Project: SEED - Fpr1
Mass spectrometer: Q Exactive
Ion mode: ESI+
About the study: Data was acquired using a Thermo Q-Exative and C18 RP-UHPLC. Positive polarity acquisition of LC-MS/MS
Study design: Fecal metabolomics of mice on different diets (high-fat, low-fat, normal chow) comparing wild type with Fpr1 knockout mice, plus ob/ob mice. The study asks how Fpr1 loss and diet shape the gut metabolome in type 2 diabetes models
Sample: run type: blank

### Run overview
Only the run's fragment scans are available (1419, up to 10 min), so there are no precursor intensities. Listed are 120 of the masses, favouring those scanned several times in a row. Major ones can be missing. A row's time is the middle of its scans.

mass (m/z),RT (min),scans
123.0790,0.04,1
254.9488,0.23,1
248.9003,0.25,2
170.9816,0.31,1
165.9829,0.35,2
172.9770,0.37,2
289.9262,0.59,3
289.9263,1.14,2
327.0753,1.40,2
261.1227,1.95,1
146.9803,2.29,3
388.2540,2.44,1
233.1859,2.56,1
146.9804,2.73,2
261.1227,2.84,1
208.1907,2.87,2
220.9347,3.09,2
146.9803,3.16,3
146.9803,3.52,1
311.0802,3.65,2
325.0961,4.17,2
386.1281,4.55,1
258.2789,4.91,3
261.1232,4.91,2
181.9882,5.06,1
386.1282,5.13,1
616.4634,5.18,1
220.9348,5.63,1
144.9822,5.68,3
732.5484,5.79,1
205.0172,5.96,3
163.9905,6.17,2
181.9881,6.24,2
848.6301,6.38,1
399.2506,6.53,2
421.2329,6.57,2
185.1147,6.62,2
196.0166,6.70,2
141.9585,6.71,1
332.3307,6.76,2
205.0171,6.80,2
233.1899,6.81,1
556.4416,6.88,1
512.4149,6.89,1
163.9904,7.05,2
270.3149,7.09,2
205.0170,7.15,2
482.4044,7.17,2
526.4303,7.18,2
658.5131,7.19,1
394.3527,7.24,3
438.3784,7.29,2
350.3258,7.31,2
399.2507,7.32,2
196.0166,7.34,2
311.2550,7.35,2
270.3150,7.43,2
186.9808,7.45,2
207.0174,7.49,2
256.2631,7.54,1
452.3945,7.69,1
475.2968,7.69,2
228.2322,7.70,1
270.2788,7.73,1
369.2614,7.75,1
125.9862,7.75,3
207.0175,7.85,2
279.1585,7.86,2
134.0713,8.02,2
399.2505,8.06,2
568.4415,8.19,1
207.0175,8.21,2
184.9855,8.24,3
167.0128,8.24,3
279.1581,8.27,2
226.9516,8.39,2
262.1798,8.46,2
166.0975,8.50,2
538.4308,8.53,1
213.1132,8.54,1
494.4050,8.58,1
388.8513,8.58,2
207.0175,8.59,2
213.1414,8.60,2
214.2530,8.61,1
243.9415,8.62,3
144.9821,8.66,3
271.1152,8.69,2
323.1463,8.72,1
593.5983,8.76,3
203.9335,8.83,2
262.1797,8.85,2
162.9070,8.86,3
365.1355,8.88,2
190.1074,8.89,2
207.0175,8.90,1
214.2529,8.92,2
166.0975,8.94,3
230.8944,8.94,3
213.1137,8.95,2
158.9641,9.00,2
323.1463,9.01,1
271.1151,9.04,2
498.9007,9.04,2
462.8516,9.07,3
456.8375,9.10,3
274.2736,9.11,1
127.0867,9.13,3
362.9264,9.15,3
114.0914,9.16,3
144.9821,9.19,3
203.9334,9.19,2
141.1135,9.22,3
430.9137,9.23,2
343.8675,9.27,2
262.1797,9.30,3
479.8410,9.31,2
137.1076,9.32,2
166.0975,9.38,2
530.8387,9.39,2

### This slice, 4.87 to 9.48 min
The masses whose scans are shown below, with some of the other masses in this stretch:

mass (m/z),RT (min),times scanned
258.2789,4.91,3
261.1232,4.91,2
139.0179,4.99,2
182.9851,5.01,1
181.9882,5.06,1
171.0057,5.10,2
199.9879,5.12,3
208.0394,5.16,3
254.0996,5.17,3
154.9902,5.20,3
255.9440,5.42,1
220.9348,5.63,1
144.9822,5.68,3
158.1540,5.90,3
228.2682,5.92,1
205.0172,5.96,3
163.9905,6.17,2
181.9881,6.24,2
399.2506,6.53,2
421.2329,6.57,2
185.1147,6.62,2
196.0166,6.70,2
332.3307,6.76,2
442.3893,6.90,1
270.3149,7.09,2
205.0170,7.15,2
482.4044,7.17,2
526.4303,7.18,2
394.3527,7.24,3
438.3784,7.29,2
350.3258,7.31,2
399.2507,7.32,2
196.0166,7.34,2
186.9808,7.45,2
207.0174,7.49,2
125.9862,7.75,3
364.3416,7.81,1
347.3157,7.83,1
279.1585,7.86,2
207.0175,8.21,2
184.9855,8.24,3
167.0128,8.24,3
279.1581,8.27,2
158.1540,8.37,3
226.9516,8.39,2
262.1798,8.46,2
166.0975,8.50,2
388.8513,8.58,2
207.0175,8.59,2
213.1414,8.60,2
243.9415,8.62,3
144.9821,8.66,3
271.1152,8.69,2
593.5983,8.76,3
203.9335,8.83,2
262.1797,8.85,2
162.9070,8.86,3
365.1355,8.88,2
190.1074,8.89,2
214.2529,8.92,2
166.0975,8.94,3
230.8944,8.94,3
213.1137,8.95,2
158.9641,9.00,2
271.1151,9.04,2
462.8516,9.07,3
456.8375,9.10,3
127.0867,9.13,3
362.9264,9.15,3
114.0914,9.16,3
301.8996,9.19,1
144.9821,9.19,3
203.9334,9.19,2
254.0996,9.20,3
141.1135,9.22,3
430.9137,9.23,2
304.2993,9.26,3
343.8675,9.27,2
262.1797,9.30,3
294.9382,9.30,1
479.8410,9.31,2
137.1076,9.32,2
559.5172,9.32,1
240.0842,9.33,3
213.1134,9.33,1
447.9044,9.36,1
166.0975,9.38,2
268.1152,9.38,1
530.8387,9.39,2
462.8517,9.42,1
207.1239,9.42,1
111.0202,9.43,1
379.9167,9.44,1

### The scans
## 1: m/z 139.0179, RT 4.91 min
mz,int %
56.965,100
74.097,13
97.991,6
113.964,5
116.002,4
Reads as inorganic or metal-containing ion. Confidence 0.80.

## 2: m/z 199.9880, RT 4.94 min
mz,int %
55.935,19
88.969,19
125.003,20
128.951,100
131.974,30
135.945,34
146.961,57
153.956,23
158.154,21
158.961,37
Reads as inorganic or metal-containing ion. Confidence 0.80.

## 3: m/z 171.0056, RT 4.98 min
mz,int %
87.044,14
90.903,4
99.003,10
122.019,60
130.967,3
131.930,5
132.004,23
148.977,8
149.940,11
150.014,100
Ion formula probably C8H4NaO3+. This ion alone may not settle the call. Some main peaks are unassigned, so the spectrum may be mixed.

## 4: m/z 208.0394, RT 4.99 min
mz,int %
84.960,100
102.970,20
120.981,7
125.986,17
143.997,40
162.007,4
Reads as calcium adduct ion (CaC7H10N3O2+). Confidence 0.80.

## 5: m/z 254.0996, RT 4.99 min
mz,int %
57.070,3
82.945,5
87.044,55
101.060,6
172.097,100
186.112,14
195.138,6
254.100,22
[M+Na]+ of C10H17NO5; best candidate, uncertain: 2-[acetyl(2-acetyloxyethyl)amino]ethyl acetate, CC(=O)OCCN(CCOC(C)=O)C(C)=O. Confidence 0.64. Class: Carboxylic acids and derivatives.
Assigned peaks: 87.044: C4H7O2+; 101.060: C5H9O2+; 172.097: C8H14NO3+ (loss of C2H3NaO2); 186.112: C9H16NO3+ (loss of CHNaO2); 254.100: precursor
Candidates for C10H17NO5 [M+Na]+, with the chance of each: 0.64 2-[acetyl(2-acetyloxyethyl)amino]ethyl acetate, CC(=O)OCCN(CCOC(C)=O)C(C)=O; 0.36 none of these

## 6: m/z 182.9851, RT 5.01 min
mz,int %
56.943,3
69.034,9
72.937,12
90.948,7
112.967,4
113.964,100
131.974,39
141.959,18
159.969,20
Reads as inorganic or metal-containing ion. Confidence 0.80.

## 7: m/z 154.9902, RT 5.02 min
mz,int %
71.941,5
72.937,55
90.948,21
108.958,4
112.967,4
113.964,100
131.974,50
Reads as inorganic or metal-containing ion. Confidence 0.80.

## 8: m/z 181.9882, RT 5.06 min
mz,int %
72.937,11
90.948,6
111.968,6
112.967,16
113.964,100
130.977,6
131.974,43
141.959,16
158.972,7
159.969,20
Reads as inorganic or metal-containing ion. Confidence 0.80.

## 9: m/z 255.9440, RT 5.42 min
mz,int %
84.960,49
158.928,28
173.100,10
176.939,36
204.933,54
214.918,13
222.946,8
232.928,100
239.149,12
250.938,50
Reads as inorganic or metal-containing ion. Confidence 0.80.

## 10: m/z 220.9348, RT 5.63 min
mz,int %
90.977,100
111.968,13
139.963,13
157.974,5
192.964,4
Reads as inorganic or metal-containing ion. Confidence 0.80.

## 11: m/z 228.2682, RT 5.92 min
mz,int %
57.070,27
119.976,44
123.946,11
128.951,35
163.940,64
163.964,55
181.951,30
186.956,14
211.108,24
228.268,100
Ion formula probably C15H34N+. The call may need more than this one scan. Some main peaks are unassigned, so the spectrum may be mixed.

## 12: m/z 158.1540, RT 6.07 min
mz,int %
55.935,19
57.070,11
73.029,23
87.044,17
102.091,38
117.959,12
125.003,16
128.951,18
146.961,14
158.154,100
Ion C9H20NO+, likely [M+H]+ of C9H19NO; structure open.

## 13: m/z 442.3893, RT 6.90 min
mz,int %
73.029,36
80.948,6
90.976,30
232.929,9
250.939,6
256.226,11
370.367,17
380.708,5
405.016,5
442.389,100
Ion formula C26H52NO4+; adduct and structure open. This scan alone may not settle the call.

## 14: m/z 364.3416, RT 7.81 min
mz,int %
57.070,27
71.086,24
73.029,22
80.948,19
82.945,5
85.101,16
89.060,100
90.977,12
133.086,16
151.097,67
[M+NH4]+ of C20H42O4; probably 2-[2-(2-tetradecoxyethoxy)ethoxy]ethanol, CCCCCCCCCCCCCCOCCOCCOCCO or a near isomer. Confidence 0.70. Class: Organooxygen compounds.
Assigned peaks: 57.070: C4H9+; 71.086: C5H11+; 73.029: C3H5O2+; 85.101: C6H13+; 151.097: C6H15O4+

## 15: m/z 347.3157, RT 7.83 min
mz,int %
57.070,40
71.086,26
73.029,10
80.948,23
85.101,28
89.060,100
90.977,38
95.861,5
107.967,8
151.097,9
Comes out with scan 14, and together they fit one molecule, C20H42O4, as [M+NH4]+ there and [M+H]+ here. [M+H]+ of C20H42O4; a weak lead is 2-[2-(2-tetradecoxyethoxy)ethoxy]ethanol, CCCCCCCCCCCCCCOCCOCCOCCO or something close to it. Confidence 0.67. Class: Organooxygen compounds.
Assigned peaks: 57.070: C4H9+; 71.086: C5H11+; 73.029: C3H5O2+; 85.101: C6H13+; 151.097: C6H15O4+

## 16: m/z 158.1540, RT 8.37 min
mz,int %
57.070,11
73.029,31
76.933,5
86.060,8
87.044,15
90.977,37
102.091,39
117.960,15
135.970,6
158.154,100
Ion formula probably C9H20NO+.

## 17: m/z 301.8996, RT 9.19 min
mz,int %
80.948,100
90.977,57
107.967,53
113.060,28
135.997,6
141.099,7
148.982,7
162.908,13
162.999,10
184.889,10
Reads as inorganic or metal-containing ion. Confidence 0.80.

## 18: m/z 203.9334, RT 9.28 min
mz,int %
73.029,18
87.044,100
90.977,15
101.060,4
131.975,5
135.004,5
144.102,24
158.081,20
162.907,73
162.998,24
Not annotated.

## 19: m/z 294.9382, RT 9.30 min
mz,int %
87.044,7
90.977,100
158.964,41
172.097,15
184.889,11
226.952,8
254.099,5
Reads as salt cluster ion. Confidence 0.80.

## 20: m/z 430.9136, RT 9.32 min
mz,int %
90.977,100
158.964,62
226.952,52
Reads as salt cluster ion. Confidence 0.84.

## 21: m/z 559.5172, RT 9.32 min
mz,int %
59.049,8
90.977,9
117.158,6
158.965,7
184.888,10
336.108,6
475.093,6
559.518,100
Reads as inorganic or metal-containing ion. This scan alone may not settle the call. Confidence 0.78.

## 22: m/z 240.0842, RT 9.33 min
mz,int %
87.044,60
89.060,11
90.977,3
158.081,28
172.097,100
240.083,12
Ion formula probably C9H15NNaO5+. This ion alone may not settle the call. Confidence 0.86.
Assigned peaks: 87.044: C4H7O2+; 89.060: C4H9O2+; 158.081: C7H12NO3+ (loss of C2H3NaO2); 172.097: C8H14NO3+ (loss of CHNaO2); 240.083: precursor

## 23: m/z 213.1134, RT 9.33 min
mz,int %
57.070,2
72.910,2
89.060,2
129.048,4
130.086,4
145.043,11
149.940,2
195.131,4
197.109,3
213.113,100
No annotation.

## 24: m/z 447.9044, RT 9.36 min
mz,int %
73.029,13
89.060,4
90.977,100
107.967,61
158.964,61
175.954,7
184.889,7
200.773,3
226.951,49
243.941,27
Reads as inorganic or metal-containing ion. Confidence 0.80.

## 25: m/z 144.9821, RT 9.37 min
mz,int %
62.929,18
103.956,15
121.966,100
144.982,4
Reads as inorganic or metal-containing ion. Confidence 0.80.

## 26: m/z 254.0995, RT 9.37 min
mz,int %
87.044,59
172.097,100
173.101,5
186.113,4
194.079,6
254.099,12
[M+Na]+ of C10H17NO5; best candidate, uncertain: 2-[acetyl(2-acetyloxyethyl)amino]ethyl acetate, CC(=O)OCCN(CCOC(C)=O)C(C)=O. Confidence 0.65. Class: Carboxylic acids and derivatives.
Assigned peaks: 87.044: C4H7O2+; 172.097: C8H14NO3+ (loss of C2H3NaO2); 186.113: C9H16NO3+ (loss of CHNaO2); 194.079: C8H13NNaO3+ (loss of C2H4O2); 254.099: precursor
Candidates for C10H17NO5 [M+Na]+, with the chance of each: 0.65 2-[acetyl(2-acetyloxyethyl)amino]ethyl acetate, CC(=O)OCCN(CCOC(C)=O)C(C)=O; 0.35 none of these

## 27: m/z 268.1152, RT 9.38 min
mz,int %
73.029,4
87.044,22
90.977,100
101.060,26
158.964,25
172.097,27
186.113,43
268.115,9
Unassigned.

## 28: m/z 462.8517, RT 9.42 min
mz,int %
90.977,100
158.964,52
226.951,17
Reads as salt cluster ion (C4H8O10Cl2Na6K+). Confidence 0.87.

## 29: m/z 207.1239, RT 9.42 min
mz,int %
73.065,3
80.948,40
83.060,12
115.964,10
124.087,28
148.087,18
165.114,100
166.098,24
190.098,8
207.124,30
Ion C10H15N4O+, likely [M+H]+ of C10H14N4O; structure open. Confidence 0.78.
Assigned peaks: 83.060: C4H7N2+; 124.087: C6H10N3+ (loss of C4H5NO); 148.087: C8H10N3+ (loss of C2H5NO); 165.114: C8H13N4+ (loss of C2H2O); 166.098: C8H12N3O+ (loss of C2H3N); 190.098: C10H12N3O+ (loss of NH3); 207.124: precursor

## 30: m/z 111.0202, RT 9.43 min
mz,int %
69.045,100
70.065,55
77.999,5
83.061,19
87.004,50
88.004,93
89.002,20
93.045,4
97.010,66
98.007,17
No annotation.

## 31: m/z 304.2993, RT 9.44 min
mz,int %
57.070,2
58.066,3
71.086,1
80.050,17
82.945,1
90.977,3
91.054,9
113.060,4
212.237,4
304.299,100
[M]+ of C21H38N; a weak lead is Benzododecinium, CCCCCCCCCCCC[N+](C)(C)Cc1ccccc1 or something close to it. Confidence 0.54.
Assigned peaks: 57.070: C4H9+; 58.066: C3H8N+; 71.086: C5H11+; 80.050: C5H6N+; 91.054: C7H7+; 212.237: C14H30N+ (loss of C7H8); 304.299: precursor

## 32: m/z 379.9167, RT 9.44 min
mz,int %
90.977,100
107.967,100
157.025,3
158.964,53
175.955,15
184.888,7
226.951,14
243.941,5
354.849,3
Reads as inorganic or metal-containing ion. Confidence 0.80.

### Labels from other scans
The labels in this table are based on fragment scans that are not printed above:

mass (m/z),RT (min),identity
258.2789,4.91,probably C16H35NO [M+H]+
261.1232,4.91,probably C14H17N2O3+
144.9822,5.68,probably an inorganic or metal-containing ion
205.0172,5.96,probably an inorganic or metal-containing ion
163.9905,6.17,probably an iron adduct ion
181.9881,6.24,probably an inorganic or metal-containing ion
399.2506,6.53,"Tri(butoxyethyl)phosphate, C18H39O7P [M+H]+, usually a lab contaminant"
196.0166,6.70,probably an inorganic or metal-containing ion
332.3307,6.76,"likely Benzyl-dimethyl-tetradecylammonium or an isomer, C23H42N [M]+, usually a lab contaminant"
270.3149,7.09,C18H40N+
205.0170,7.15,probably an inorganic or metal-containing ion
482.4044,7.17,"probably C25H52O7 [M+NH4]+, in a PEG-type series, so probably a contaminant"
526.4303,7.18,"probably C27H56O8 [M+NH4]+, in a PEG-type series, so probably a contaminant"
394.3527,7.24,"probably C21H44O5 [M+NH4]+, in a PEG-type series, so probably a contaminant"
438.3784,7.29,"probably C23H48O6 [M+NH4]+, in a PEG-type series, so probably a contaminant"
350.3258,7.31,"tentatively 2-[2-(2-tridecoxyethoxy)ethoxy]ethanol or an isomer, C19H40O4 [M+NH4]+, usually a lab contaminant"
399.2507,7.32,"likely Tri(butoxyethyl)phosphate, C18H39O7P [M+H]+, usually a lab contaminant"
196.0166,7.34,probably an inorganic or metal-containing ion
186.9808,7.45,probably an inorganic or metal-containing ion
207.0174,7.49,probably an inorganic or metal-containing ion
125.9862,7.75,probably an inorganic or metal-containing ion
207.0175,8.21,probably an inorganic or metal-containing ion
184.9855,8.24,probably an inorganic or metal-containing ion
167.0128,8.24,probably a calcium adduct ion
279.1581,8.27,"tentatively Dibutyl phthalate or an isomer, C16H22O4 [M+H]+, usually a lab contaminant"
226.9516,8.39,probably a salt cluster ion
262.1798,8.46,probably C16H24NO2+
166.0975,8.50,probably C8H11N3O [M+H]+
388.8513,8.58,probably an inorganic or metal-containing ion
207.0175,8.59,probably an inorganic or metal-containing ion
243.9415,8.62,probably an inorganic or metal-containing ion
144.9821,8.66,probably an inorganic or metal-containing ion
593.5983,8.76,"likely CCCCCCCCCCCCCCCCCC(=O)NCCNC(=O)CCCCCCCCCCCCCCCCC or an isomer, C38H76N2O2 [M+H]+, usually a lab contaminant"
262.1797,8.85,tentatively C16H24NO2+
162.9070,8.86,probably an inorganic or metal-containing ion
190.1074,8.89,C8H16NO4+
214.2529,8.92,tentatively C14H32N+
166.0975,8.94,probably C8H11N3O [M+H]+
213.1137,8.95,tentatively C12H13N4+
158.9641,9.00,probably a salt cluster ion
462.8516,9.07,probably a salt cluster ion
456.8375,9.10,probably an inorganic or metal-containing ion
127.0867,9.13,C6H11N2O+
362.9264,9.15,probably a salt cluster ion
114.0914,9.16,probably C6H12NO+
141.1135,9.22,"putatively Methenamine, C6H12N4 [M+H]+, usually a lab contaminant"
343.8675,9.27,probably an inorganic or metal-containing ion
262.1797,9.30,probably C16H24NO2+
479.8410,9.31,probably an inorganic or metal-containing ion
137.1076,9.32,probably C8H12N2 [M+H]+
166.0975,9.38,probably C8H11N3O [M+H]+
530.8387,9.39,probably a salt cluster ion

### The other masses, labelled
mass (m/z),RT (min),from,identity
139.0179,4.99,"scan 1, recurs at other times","probably an inorganic or metal-containing ion (perhaps background, or a peak's tail)"
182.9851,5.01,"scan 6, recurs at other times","probably an inorganic or metal-containing ion (perhaps background, or a peak's tail)"
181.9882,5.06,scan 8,probably an inorganic or metal-containing ion
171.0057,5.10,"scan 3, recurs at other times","tentatively C8H4NaO3+ (the spectrum may be mixed) (perhaps background, or a peak's tail)"
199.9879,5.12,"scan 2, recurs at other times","probably an inorganic or metal-containing ion (perhaps background, or a peak's tail)"
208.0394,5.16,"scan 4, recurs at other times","probably a calcium adduct ion (perhaps background, or a peak's tail)"
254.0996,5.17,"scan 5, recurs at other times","tentatively 2-[acetyl(2-acetyloxyethyl)amino]ethyl acetate, C10H17NO5 [M+Na]+, usually a lab contaminant (perhaps background, or a peak's tail)"
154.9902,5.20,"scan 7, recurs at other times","probably an inorganic or metal-containing ion (perhaps background, or a peak's tail)"
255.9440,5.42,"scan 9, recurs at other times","probably an inorganic or metal-containing ion (perhaps background, or a peak's tail)"
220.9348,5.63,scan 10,probably an inorganic or metal-containing ion
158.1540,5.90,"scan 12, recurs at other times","probably C9H19NO [M+H]+ (perhaps background, or a peak's tail)"
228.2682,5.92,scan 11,tentatively C15H34N+ (the spectrum may be mixed)
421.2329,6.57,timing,"probably [M+Na]+ of the molecule that gives 399.2506 (Tri(butoxyethyl)phosphate), usually a lab contaminant"
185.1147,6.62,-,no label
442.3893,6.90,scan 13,probably C26H52NO4+
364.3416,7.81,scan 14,"likely 2-[2-(2-tetradecoxyethoxy)ethoxy]ethanol or an isomer, C20H42O4 [M+NH4]+, usually a lab contaminant"
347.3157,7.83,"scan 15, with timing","probably [M+H]+ of the molecule that gives 364.3416 (likely 2-[2-(2-tetradecoxyethoxy)ethoxy]ethanol or an isomer), usually a lab contaminant"
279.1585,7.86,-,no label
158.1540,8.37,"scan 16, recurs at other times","tentatively C9H20NO+ (perhaps background, or a peak's tail)"
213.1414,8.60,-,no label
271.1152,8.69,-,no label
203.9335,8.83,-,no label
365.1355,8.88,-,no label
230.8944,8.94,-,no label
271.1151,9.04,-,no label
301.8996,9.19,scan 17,probably an inorganic or metal-containing ion
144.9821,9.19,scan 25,probably an inorganic or metal-containing ion
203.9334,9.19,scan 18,no label
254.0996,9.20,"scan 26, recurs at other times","tentatively 2-[acetyl(2-acetyloxyethyl)amino]ethyl acetate, C10H17NO5 [M+Na]+, usually a lab contaminant (perhaps background, or a peak's tail)"
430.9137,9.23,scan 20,probably a salt cluster ion
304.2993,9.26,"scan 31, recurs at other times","tentatively Benzododecinium or an isomer, C21H38N [M]+, usually a lab contaminant (perhaps background, or a peak's tail)"
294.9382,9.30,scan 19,probably a salt cluster ion
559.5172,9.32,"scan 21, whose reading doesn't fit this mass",no label
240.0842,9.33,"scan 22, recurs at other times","tentatively C9H15NNaO5+ (perhaps background, or a peak's tail)"
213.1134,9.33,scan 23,no label
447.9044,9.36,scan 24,probably an inorganic or metal-containing ion
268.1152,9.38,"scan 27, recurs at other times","no label (perhaps background, or a peak's tail)"
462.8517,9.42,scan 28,probably a salt cluster ion
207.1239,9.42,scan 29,probably C10H14N4O [M+H]+
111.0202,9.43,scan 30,no label
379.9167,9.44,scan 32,probably an inorganic or metal-containing ion

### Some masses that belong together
- At 6.53 min, 2 masses probably come from one molecule, Tri(butoxyethyl)phosphate (C18H39O7P), usually a lab contaminant: 399.2506 [M+H]+ and 421.2329 [M+Na]+.
- At 7.81 min, 2 masses probably come from one molecule, likely 2-[2-(2-tetradecoxyethoxy)ethoxy]ethanol or an isomer (C20H42O4), usually a lab contaminant: 364.3416 [M+NH4]+ and 347.3157 [M+H]+.